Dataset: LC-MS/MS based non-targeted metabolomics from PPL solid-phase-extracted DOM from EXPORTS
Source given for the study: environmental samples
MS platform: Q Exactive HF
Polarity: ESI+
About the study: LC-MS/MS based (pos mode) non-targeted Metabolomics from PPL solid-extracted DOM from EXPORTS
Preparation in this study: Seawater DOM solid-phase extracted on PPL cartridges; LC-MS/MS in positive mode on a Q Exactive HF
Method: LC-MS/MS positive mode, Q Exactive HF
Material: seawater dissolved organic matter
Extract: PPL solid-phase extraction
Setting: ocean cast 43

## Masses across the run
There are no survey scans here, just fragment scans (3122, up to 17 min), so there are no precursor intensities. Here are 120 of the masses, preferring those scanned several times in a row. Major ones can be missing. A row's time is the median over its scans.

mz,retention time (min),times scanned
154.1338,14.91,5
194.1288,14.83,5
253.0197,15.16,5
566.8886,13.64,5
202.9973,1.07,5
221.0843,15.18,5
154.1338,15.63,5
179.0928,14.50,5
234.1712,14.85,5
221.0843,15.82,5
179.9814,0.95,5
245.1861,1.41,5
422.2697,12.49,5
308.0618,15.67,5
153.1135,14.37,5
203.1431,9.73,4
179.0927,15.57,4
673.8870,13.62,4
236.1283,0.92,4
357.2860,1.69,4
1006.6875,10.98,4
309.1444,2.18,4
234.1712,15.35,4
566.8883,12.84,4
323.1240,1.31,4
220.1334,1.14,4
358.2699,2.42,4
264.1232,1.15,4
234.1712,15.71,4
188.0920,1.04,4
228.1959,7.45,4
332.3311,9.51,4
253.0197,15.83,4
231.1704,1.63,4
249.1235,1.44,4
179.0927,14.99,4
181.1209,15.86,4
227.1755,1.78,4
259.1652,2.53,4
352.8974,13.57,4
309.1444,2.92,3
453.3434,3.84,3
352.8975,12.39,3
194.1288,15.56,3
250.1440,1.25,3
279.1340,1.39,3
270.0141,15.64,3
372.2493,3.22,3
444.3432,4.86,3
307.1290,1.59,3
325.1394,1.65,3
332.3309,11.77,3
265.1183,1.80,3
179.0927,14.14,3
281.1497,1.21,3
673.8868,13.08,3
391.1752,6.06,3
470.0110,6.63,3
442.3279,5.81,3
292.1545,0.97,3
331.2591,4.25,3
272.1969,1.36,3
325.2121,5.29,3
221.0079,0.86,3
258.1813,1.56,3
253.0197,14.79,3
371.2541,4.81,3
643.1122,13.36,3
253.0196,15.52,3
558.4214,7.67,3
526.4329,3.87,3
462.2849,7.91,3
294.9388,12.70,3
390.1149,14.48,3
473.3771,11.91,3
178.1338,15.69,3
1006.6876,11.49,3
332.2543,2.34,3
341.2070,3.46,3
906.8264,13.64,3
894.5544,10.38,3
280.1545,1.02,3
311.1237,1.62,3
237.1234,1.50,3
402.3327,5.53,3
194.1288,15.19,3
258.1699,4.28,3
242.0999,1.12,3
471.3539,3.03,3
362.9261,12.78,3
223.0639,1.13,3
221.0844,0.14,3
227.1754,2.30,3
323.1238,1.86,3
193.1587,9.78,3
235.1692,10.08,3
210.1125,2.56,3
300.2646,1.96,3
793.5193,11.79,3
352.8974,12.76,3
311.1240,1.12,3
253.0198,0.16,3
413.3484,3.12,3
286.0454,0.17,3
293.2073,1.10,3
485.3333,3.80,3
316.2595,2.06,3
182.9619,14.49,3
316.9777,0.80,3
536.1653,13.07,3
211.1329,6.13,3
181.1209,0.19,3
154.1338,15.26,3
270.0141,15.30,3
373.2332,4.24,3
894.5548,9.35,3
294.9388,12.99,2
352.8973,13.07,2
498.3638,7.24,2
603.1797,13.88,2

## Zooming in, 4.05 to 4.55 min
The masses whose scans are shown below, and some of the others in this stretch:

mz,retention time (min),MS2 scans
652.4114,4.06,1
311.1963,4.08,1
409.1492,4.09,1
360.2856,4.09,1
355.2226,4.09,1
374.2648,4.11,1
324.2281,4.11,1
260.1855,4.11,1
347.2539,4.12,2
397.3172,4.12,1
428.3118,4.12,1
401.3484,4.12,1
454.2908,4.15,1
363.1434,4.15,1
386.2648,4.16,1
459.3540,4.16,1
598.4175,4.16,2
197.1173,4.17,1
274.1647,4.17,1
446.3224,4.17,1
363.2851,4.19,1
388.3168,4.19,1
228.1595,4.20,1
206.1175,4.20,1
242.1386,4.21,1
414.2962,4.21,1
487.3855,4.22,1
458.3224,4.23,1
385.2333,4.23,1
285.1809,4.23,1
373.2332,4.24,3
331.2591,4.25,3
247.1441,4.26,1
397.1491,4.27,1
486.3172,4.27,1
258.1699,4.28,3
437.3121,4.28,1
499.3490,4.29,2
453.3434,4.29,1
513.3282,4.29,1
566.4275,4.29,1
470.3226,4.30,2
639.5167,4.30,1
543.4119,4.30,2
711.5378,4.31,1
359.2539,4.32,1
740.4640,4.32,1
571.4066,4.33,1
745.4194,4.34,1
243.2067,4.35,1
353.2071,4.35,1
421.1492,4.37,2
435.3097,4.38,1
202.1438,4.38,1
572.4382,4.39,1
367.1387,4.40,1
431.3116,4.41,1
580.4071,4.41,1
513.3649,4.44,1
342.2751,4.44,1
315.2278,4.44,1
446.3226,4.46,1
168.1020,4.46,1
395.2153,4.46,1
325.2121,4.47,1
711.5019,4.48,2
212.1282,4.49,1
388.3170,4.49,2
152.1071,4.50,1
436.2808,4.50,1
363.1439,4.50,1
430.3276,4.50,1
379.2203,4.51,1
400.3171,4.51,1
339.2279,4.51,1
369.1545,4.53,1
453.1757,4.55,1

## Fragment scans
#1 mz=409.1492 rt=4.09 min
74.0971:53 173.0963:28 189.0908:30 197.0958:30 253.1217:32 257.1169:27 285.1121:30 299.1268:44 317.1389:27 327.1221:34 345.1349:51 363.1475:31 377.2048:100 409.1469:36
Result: C20H25O9+; most likely C20H24O9 as [M+H]+. No structure assigned.
Peaks:
  173.0963 C12H13O+
  189.0908 C12H13O2+
  197.0958 C14H13O+
  317.1389 C18H21O5+ (C2H4O4 lost)
  345.1349 C19H21O6+ (CH2O2 + H2O lost)
  409.1469 C20H25O9+ precursor
Chance of each structure for C20H24O9 [M+H]+:
  Eurycomanone, C=C1C(O)C2(O)OCC34C(CC5C(C)=CC(=O)C(O)C5(C)C23)OC(=O)C(O)C14O (20%)
  CC1=CC(=O)C(O)C2(C)C1CC1OC(=O)C(O)C3(O)C(C)C4(O)C(=O)OCC13C42 (11%)
  CC1C(=O)OC2C(O)C34C5CC(C(C)(C)C)C36CC(=O)OC6OC4(C(=O)O5)C12O (7%)
  CC1C(=O)OC2CC34C5OC(=O)C3(OC3OC(=O)C(O)C34C(C(C)(C)C)C5O)C21 (4%)
  something else (58%)

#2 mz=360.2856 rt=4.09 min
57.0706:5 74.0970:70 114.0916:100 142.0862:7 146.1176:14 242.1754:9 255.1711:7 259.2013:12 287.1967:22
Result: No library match. Tentative formulas, best first: C18H38N3O4+, score 0.66. If right, neutral C18H37N3O4, [M+H]+. Under C18H38N3O4+: fragment formulas: 287.1967 C14H27N2O4+, 242.1754 C13H24NO3+, 146.1176 C7H16NO2+, 142.0862 C7H12NO2+, 114.0916 C6H12NO+, 74.0970 C4H12N+, 57.0706 C4H9+.

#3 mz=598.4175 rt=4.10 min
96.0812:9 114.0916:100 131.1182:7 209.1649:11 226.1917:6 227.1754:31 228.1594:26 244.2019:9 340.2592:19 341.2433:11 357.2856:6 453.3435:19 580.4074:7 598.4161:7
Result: C30H56N5O7+; most likely C30H55N5O7 as [M+H]+. No structure assigned. Class: Fatty Acyls.
Peaks:
  96.0812 C6H10N+
  114.0916 C6H12NO+
  131.1182 C6H15N2O+
  209.1649 C12H21N2O+
  226.1917 C12H24N3O+
  227.1754 C12H23N2O2+
  228.1594 C12H22NO3+
  244.2019 C12H26N3O2+
  341.2433 C16H31N5O3+•
  580.4074 C30H54N5O6+ (H2O lost)
  598.4161 C30H56N5O7+ precursor
Chance of each structure for C30H55N5O7 [M+H]+:
  NC(=O)CCCCCNC(=O)CCCCCNC(=O)CCCCCNC(=O)CCCCCNC(=O)CCCCC(=O)O (in silico) (10%)
  something else (90%)

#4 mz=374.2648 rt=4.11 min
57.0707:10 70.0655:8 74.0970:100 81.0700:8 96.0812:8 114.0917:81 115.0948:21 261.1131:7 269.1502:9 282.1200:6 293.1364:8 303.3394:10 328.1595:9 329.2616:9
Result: Best ion formula, uncertain: C18H36N3O5+. Another ion of the same compound would help confirm this.
Peaks:
  57.0707 C4H9+
  70.0655 C4H8N+
  74.0970 C4H12N+
  81.0700 C6H9+
  96.0812 C6H10N+
  114.0917 C6H12NO+

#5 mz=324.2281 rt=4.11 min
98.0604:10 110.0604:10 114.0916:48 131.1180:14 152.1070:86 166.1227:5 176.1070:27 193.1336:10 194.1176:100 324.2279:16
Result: C17H30N3O3+; most likely C17H29N3O3 as [M+H]+. No structure assigned.
Peaks:
  98.0604 C5H8NO+
  110.0604 C6H8NO+
  114.0916 C6H12NO+
  131.1180 C6H15N2O+ (C11H15NO2 lost)
  152.1070 C9H14NO+ (C8H16N2O2 lost)
  166.1227 C10H16NO+ (C7H14N2O2 lost)
  176.1070 C11H14NO+ (C6H16N2O2 lost)
  193.1336 C11H17N2O+ (C6H13NO2 lost)
  194.1176 C11H16NO2+ (C6H14N2O lost)
  324.2279 C17H30N3O3+ precursor

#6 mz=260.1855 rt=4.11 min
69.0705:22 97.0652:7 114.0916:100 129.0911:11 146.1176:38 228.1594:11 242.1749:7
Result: Ion formula C13H26NO4+; adduct and structure open.
Peaks:
  69.0705 C5H9+ (C8H17NO4 lost)
  97.0652 C6H9O+ (C7H17NO3 lost)
  114.0916 C6H12NO+ (C7H14O3 lost)
  129.0911 C7H13O2+ (C6H13NO2 lost)
  146.1176 C7H16NO2+ (C6H10O2 lost)
  228.1594 C12H22NO3+ (CH4O lost)

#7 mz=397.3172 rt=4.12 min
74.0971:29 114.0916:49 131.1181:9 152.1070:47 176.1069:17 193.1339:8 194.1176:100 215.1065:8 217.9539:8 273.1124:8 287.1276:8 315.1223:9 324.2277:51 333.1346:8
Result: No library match. No formula scored well. Small ions: 131.1181 C6H15N2O+, 114.0916 C6H12NO+, 74.0971 C4H12N+.

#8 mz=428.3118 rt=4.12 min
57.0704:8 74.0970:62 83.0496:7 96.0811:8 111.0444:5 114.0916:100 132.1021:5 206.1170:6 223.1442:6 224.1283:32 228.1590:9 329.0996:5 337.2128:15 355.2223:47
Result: Best ion formula, uncertain: C22H42N3O5+.
Peaks:
  57.0704 C4H9+
  74.0970 C4H12N+
  83.0496 C5H7O+
  96.0811 C6H10N+
  111.0444 C6H7O2+
  114.0916 C6H12NO+
  132.1021 C6H14NO2+
  223.1442 C12H19N2O2+
  224.1283 C12H18NO3+

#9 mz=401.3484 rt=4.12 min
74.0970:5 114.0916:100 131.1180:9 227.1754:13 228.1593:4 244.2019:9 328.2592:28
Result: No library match. Tentative formulas, best first: C21H45N4O3+, score 0.11. Small ions: 131.1180 C6H15N2O+, 114.0916 C6H12NO+.

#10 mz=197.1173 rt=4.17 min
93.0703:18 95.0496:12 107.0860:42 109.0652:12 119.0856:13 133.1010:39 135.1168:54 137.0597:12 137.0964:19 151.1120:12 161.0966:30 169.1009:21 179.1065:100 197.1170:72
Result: [M+H]+ of C11H16O3, probably Loliolide, CC1(C)CC(O)CC2(C)OC(=O)C=C12.
Peaks:
  93.0703 C7H9+ (C4H8O3 lost)
  95.0496 C6H7O+ (C5H10O2 lost)
  107.0860 C8H11+ (C3H6O3 lost)
  109.0652 C7H9O+ (C4H8O2 lost)
  119.0856 C9H11+ (C2H6O3 lost)
  133.1010 C10H13+ (CH2O2 + H2O lost)
  135.1168 C10H15+ (CH2O3 lost)
  137.0597 C8H9O2+ (C3H8O lost)
  137.0964 C9H13O+ (C2H4O2 lost)
  151.1120 C10H15O+ (CH2O2 lost)
  161.0966 C11H13O+ (2 H2O lost)
  179.1065 C11H15O2+ (H2O lost)
  197.1170 C11H17O3+ precursor
Chance of each structure for C11H16O3 [M+H]+:
  Loliolide, CC1(C)CC(O)CC2(C)OC(=O)C=C12 (83%)
  something else (17%)

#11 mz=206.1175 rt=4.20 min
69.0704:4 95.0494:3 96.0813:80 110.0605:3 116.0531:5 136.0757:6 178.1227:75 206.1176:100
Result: Ion formula C12H16NO2+; adduct and structure open.
Peaks:
  69.0704 C5H9+ (C7H7NO2 lost)
  95.0494 C6H7O+ (C6H9NO lost)
  96.0813 C6H10N+ (C6H6O2 lost)
  110.0605 C6H8NO+ (C6H8O lost)
  136.0757 C8H10NO+ (C4H6O lost)
  178.1227 C11H16NO+ (CO lost)
  206.1176 C12H16NO2+ precursor

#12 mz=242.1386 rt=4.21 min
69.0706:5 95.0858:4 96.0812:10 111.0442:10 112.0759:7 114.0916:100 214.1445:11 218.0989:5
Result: Ion formula C12H20NO4+; adduct and structure open.
Peaks:
  69.0706 C5H9+ (C7H11NO4 lost)
  95.0858 C7H11+ (C5H9NO4 lost)
  96.0812 C6H10N+ (C6H10O4 lost)
  111.0442 C6H7O2+ (C6H13NO2 lost)
  112.0759 C6H10NO+ (C6H10O3 lost)
  114.0916 C6H12NO+ (C6H8O3 lost)
  214.1445 C11H20NO3+ (CO lost)
Chance of each structure:
  6-(5-carboxypentylamino)-6-oxohexanoic acid, O=C(O)CCCCCNC(=O)CCCCC(=O)O as [M+H-H2O]+ (18%)
  6-(2,7-dioxoazepan-1-yl)hexanoic acid, O=C(O)CCCCCN1C(=O)CCCCC1=O as [M+H]+ (5%)
  something else (77%)

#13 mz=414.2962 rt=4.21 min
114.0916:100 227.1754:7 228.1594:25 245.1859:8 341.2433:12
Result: C21H40N3O5+; most likely C21H39N3O5 as [M+H]+. No structure assigned. Class: Fatty Acyls.
Peaks:
  114.0916 C6H12NO+
  227.1754 C12H23N2O2+ (C9H17NO3 lost)
  228.1594 C12H22NO3+ (C9H18N2O2 lost)
  245.1859 C12H25N2O3+ (C9H15NO2 lost)
Chance of each structure for C21H39N3O5 [M+H]+:
  CCC(=O)NCCCCCC(=O)NCCCCCC(=O)NCCCCCC(=O)O (in silico) (19%)
  something else (81%)

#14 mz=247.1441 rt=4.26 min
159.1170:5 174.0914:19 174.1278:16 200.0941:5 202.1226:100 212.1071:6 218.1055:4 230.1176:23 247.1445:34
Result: Ion formula C14H19N2O2+; adduct and structure open.
Peaks:
  159.1170 C12H15+ (C2H4N2O2 lost)
  174.0914 C11H12NO+ (C3H7NO lost)
  174.1278 C12H16N+ (C2H3NO2 lost)
  202.1226 C13H16NO+ (CH3NO lost)
  212.1071 C14H14NO+ (H2O + NH3 lost)
  230.1176 C14H16NO2+ (NH3 lost)
  247.1445 C14H19N2O2+ precursor

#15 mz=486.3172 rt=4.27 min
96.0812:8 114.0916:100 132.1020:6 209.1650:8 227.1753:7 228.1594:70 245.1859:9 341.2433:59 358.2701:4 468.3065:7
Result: Ion formula C24H44N3O7+; adduct and structure open. May be an in-source fragment.
Peaks:
  96.0812 C6H10N+
  114.0916 C6H12NO+
  132.1020 C6H14NO2+
  209.1650 C12H21N2O+
  227.1753 C12H23N2O2+
  228.1594 C12H22NO3+
  245.1859 C12H25N2O3+

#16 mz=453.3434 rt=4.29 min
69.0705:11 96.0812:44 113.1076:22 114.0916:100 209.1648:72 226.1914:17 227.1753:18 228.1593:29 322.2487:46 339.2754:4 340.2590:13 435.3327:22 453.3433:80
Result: Ion formula C24H45N4O4+; adduct and structure open. Class: Lactams.
Peaks:
  69.0705 C5H9+
  96.0812 C6H10N+
  113.1076 C6H13N2+
  114.0916 C6H12NO+
  209.1648 C12H21N2O+
  226.1914 C12H24N3O+
  227.1753 C12H23N2O2+
  228.1593 C12H22NO3+
  453.3433 C24H45N4O4+ precursor

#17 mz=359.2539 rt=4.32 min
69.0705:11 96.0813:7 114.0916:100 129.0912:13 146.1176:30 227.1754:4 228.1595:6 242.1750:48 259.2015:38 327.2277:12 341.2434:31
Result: C18H35N2O5+; most likely C18H34N2O5 as [M+H]+. No structure assigned.
Peaks:
  69.0705 C5H9+
  96.0813 C6H10N+
  114.0916 C6H12NO+
  129.0912 C7H13O2+
  146.1176 C7H16NO2+
  227.1754 C12H23N2O2+ (C6H12O3 lost)
  228.1595 C12H22NO3+ (C6H13NO2 lost)
  242.1750 C13H24NO3+ (C5H11NO2 lost)
  259.2015 C13H27N2O3+ (C5H8O2 lost)

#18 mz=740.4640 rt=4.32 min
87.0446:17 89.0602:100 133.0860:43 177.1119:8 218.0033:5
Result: [M+NH4]+ of C32H66O17, probably HO-PEG16-OH, OCCOCCOCCOCCOCCOCCOCCOCCOCCOCCOCCOCCOCCOCCOCCOCCO.
Peaks:
  87.0446 C4H7O2+
  89.0602 C4H9O2+
  133.0860 C6H13O3+
  177.1119 C8H17O4+
Chance of each structure for C32H66O17 [M+NH4]+:
  HO-PEG16-OH, OCCOCCOCCOCCOCCOCCOCCOCCOCCOCCOCCOCCOCCOCCOCCOCCO (84%)
  something else (16%)

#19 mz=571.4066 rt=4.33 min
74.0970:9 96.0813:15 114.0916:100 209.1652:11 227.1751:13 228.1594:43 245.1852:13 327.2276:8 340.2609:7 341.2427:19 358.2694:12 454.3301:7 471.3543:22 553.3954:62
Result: C29H55N4O7+; most likely C29H54N4O7 as [M+H]+. No structure assigned.
Peaks:
  74.0970 C4H12N+
  96.0813 C6H10N+
  114.0916 C6H12NO+
  209.1652 C12H21N2O+
  228.1594 C12H22NO3+
  340.2609 C18H34N3O3+
  471.3543 C24H47N4O5+ (C5H8O2 lost)
Chance of each structure for C29H54N4O7 [M+H]+:
  CC(C)(C)OC(=O)NCCCCCC(=O)NCCCCCC(=O)NCCCCCC(=O)NCCCCCC(=O)O (43%)
  something else (57%)

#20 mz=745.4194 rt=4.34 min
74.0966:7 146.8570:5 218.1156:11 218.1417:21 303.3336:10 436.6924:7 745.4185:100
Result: Appears at about the same time as scan 18, and together they fit one molecule, C32H66O17, as [M+NH4]+ there and [M+Na]+ here. The ion is then C32H66NaO17+.

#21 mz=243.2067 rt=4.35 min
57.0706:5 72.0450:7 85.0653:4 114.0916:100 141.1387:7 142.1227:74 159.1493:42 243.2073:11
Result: C13H27N2O2+; most likely C13H26N2O2 as [M+H]+. No structure assigned.
Peaks:
  57.0706 C4H9+ (C9H18N2O2 lost)
  72.0450 C3H6NO+ (C10H21NO lost)
  85.0653 C5H9O+ (C8H18N2O lost)
  114.0916 C6H12NO+ (C7H15NO lost)
  141.1387 C8H17N2+ (C5H10O2 lost)
  142.1227 C8H16NO+ (C5H11NO lost)
  159.1493 C8H19N2O+ (C5H8O lost)
  243.2073 C13H27N2O2+ precursor

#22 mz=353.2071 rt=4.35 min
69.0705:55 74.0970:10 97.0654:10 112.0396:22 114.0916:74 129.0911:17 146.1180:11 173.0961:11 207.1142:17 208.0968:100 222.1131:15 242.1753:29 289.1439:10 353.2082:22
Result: C18H29N2O5+; most likely C18H28N2O5 as [M+H]+. No structure assigned.
Peaks:
  69.0705 C5H9+
  74.0970 C4H12N+
  97.0654 C6H9O+
  112.0396 C5H6NO2+
  114.0916 C6H12NO+
  129.0911 C7H13O2+
  146.1180 C7H16NO2+
  173.0961 C12H13O+ (C6H16N2O4 lost)
  207.1142 C11H15N2O2+ (C7H14O3 lost)
  208.0968 C11H14NO3+ (C7H15NO2 lost)
  222.1131 C12H16NO3+ (C6H13NO2 lost)
  242.1753 C13H24NO3+ (C5H5NO2 lost)
  289.1439 C17H21O4+
  353.2082 C18H29N2O5+ precursor

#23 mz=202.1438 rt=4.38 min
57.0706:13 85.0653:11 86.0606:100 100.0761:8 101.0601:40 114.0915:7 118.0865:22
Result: C10H20NO3+; most likely C10H19NO3 as [M+H]+. No structure assigned.
Peaks:
  57.0706 C4H9+ (C6H11NO3 lost)
  85.0653 C5H9O+ (C5H11NO2 lost)
  86.0606 C4H8NO+ (C6H12O2 lost)
  100.0761 C5H10NO+ (C5H10O2 lost)
  101.0601 C5H9O2+ (C5H11NO lost)
  114.0915 C6H12NO+ (C4H8O2 lost)
  118.0865 C5H12NO2+ (C5H8O lost)
Chance of each structure for C10H19NO3 [M+H]+:
  Val-C5:0, CCCCC(=O)NC(C(=O)O)C(C)C (18%)
  CC(C)CC(=O)NC(C(=O)O)C(C)C (4%)
  something else (78%)

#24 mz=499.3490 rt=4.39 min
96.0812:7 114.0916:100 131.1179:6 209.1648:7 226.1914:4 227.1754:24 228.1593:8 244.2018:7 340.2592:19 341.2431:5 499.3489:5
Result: C25H47N4O6+; most likely C25H46N4O6 as [M+H]+. No structure assigned. Class: Fatty Acyls.
Peaks:
  96.0812 C6H10N+
  114.0916 C6H12NO+
  131.1179 C6H15N2O+
  209.1648 C12H21N2O+
  226.1914 C12H24N3O+
  227.1754 C12H23N2O2+
  228.1593 C12H22NO3+
  244.2018 C12H26N3O2+
  499.3489 C25H47N4O6+ precursor
Chance of each structure for C25H46N4O6 [M+H]+:
  COC(=O)CCCCC(=O)NCCCCCC(=O)NCCCCCC(=O)NCCCCCC(N)=O (in silico) (14%)
  something else (86%)

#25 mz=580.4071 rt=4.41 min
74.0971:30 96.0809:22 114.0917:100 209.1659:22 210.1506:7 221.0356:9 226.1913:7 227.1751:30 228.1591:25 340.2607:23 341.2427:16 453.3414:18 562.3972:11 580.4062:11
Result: Best ion formula, uncertain: C30H54N5O6+. Another ion of the same compound would help confirm this.
Peaks:
  74.0971 C4H12N+
  96.0809 C6H10N+
  114.0917 C6H12NO+
  209.1659 C12H21N2O+
  226.1913 C12H24N3O+
  340.2607 C18H34N3O3+
  341.2427 C16H31N5O3+•
  562.3972 C30H52N5O5+ (H2O lost)
  580.4062 C30H54N5O6+ precursor

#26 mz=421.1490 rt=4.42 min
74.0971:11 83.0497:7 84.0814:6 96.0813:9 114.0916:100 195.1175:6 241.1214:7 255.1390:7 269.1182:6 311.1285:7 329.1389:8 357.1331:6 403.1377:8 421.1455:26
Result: Best ion formula, uncertain: C21H25O9+. Another ion of the same compound would help confirm this. Some main peaks are unassigned, so the spectrum may be mixed.

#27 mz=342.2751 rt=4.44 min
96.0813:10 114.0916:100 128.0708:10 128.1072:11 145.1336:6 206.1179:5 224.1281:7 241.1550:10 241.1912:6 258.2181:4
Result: C18H36N3O3+; most likely C18H35N3O3 as [M+H]+. No structure assigned.
Peaks:
  96.0813 C6H10N+
  114.0916 C6H12NO+
  128.0708 C6H10NO2+
  128.1072 C7H14NO+
  145.1336 C7H17N2O+ (C11H19NO2 lost)
  241.1550 C12H21N2O3+ (C6H15N lost)
  241.1912 C13H25N2O2+ (C5H11NO lost)
  258.2181 C13H28N3O2+ (C5H8O lost)

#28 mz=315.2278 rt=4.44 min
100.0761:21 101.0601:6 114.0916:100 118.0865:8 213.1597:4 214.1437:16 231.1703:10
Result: C16H31N2O4+; most likely C16H30N2O4 as [M+H]+. No structure assigned. Class: Fatty Acyls.
Peaks:
  100.0761 C5H10NO+
  101.0601 C5H9O2+
  114.0916 C6H12NO+
  118.0865 C5H12NO2+ (C11H19NO2 lost)
  213.1597 C11H21N2O2+ (C5H10O2 lost)
  214.1437 C11H20NO3+ (C5H11NO lost)
  231.1703 C11H23N2O3+ (C5H8O lost)

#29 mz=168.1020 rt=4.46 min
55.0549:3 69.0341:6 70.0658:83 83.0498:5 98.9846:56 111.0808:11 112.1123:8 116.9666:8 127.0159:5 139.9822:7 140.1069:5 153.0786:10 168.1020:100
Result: Ion formula C9H14NO2+; adduct and structure open.
Peaks:
  55.0549 C4H7+ (C5H7NO2 lost)
  69.0341 C4H5O+ (C5H9NO lost)
  70.0658 C4H8N+ (C5H6O2 lost)
  83.0498 C5H7O+ (C4H7NO lost)
  111.0808 C7H11O+ (C2H3NO lost)
  112.1123 C7H14N+ (C2O2 lost)
  140.1069 C8H14NO+ (CO lost)
  153.0786 C8H11NO2+•
  168.1020 C9H14NO2+ precursor

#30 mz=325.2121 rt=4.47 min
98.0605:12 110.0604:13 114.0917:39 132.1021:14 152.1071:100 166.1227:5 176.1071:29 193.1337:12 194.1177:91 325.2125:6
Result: Ion formula C17H29N2O4+; adduct and structure open.
Peaks:
  98.0605 C5H8NO+
  110.0604 C6H8NO+
  114.0917 C6H12NO+
  132.1021 C6H14NO2+ (C11H15NO2 lost)
  152.1071 C9H14NO+ (C8H15NO3 lost)
  166.1227 C10H16NO+ (C7H13NO3 lost)
  176.1071 C11H14NO+ (C6H15NO3 lost)
  193.1337 C11H17N2O+ (C6H12O3 lost)
  194.1177 C11H16NO2+ (C6H13NO2 lost)
  325.2125 C17H29N2O4+ precursor

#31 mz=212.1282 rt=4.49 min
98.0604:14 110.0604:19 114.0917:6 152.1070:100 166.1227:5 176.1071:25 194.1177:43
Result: Ion formula C11H18NO3+; adduct and structure open. May be an in-source fragment.
Peaks:
  98.0604 C5H8NO+ (C6H10O2 lost)
  110.0604 C6H8NO+ (C5H10O2 lost)
  114.0917 C6H12NO+ (C5H6O2 lost)
  152.1070 C9H14NO+ (C2H4O2 lost)
  166.1227 C10H16NO+ (CH2O2 lost)
  176.1071 C11H14NO+ (2 H2O lost)
  194.1177 C11H16NO2+ (H2O lost)

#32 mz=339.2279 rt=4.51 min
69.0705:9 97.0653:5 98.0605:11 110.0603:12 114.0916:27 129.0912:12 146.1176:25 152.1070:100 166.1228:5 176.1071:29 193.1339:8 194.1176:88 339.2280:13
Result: Ion formula C18H31N2O4+; adduct and structure open.
Peaks:
  69.0705 C5H9+
  97.0653 C6H9O+
  98.0605 C5H8NO+
  110.0603 C6H8NO+
  114.0916 C6H12NO+
  129.0912 C7H13O2+
  146.1176 C7H16NO2+ (C11H15NO2 lost)
  152.1070 C9H14NO+ (C9H17NO3 lost)
  166.1228 C10H16NO+ (C8H15NO3 lost)
  176.1071 C11H14NO+ (C7H17NO3 lost)
  193.1339 C11H17N2O+ (C7H14O3 lost)
  194.1176 C11H16NO2+ (C7H15NO2 lost)
  339.2280 C18H31N2O4+ precursor

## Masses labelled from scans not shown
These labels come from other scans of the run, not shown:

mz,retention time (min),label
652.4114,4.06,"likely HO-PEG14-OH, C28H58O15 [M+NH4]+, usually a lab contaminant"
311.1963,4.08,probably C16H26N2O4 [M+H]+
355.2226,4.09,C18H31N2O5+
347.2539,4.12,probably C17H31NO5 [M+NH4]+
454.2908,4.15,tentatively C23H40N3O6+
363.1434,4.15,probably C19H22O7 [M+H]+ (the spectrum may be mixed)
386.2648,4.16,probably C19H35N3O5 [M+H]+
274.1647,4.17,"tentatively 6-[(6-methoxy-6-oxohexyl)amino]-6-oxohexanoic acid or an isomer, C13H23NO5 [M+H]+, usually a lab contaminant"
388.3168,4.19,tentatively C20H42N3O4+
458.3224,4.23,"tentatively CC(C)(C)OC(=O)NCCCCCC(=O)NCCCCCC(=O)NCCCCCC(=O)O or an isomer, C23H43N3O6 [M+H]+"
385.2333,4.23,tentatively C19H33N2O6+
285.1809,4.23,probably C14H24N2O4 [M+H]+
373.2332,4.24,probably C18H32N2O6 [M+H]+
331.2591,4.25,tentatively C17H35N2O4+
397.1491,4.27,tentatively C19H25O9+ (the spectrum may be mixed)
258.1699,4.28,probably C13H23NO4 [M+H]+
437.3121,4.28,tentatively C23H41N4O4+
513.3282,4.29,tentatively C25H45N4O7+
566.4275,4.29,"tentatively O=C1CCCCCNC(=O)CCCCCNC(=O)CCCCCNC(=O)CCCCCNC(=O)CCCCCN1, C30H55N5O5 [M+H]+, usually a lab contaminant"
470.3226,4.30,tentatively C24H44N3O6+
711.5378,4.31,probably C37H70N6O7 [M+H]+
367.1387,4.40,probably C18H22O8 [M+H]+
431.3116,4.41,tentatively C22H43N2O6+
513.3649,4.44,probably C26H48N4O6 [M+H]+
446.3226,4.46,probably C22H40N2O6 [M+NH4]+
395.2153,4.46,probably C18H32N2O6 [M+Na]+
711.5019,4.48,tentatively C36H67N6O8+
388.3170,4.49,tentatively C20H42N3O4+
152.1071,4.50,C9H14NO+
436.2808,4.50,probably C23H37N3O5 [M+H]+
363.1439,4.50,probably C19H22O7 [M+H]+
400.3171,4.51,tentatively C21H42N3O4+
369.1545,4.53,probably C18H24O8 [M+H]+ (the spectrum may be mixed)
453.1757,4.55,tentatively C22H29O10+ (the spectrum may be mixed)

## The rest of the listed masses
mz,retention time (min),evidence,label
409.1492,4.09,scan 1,probably C20H24O9 [M+H]+
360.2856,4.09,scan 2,no label
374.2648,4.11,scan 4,tentatively C18H36N3O5+
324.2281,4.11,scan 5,probably C17H29N3O3 [M+H]+
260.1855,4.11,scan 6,C13H26NO4+
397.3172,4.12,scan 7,no label
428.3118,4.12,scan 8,tentatively C22H42N3O5+
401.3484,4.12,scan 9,no label
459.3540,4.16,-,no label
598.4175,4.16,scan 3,probably C30H55N5O7 [M+H]+
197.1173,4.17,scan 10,"likely Loliolide, C11H16O3 [M+H]+"
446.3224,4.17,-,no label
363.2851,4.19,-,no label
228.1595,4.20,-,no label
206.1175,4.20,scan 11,C12H16NO2+
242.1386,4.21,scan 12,C12H20NO4+
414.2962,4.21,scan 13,probably C21H39N3O5 [M+H]+
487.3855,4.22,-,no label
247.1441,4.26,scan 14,C14H19N2O2+
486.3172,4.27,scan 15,C24H44N3O7+
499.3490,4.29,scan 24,probably C25H46N4O6 [M+H]+
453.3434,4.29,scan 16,C24H45N4O4+
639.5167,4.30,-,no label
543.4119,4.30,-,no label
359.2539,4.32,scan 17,probably C18H34N2O5 [M+H]+
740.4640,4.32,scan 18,"likely HO-PEG16-OH, C32H66O17 [M+NH4]+, usually a lab contaminant"
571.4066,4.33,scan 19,probably C29H54N4O7 [M+H]+
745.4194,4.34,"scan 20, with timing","probably [M+Na]+ of the molecule that gives 740.4640 (likely HO-PEG16-OH), usually a lab contaminant"
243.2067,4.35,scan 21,probably C13H26N2O2 [M+H]+
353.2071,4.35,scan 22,probably C18H28N2O5 [M+H]+
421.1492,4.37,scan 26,tentatively C21H25O9+ (the spectrum may be mixed)
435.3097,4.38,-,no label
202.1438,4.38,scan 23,probably C10H19NO3 [M+H]+
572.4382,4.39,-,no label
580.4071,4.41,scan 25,tentatively C30H54N5O6+
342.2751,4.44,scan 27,probably C18H35N3O3 [M+H]+
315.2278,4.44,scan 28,probably C16H30N2O4 [M+H]+
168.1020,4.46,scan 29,C9H14NO2+
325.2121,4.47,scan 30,C17H29N2O4+
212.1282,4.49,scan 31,C11H18NO3+
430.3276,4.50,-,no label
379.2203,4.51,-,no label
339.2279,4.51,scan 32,C18H31N2O4+

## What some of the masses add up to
- At 4.32 min, 2 masses probably come from one molecule, likely HO-PEG16-OH (C32H66O17), usually a lab contaminant: 740.4640 [M+NH4]+ and 745.4194 [M+Na]+.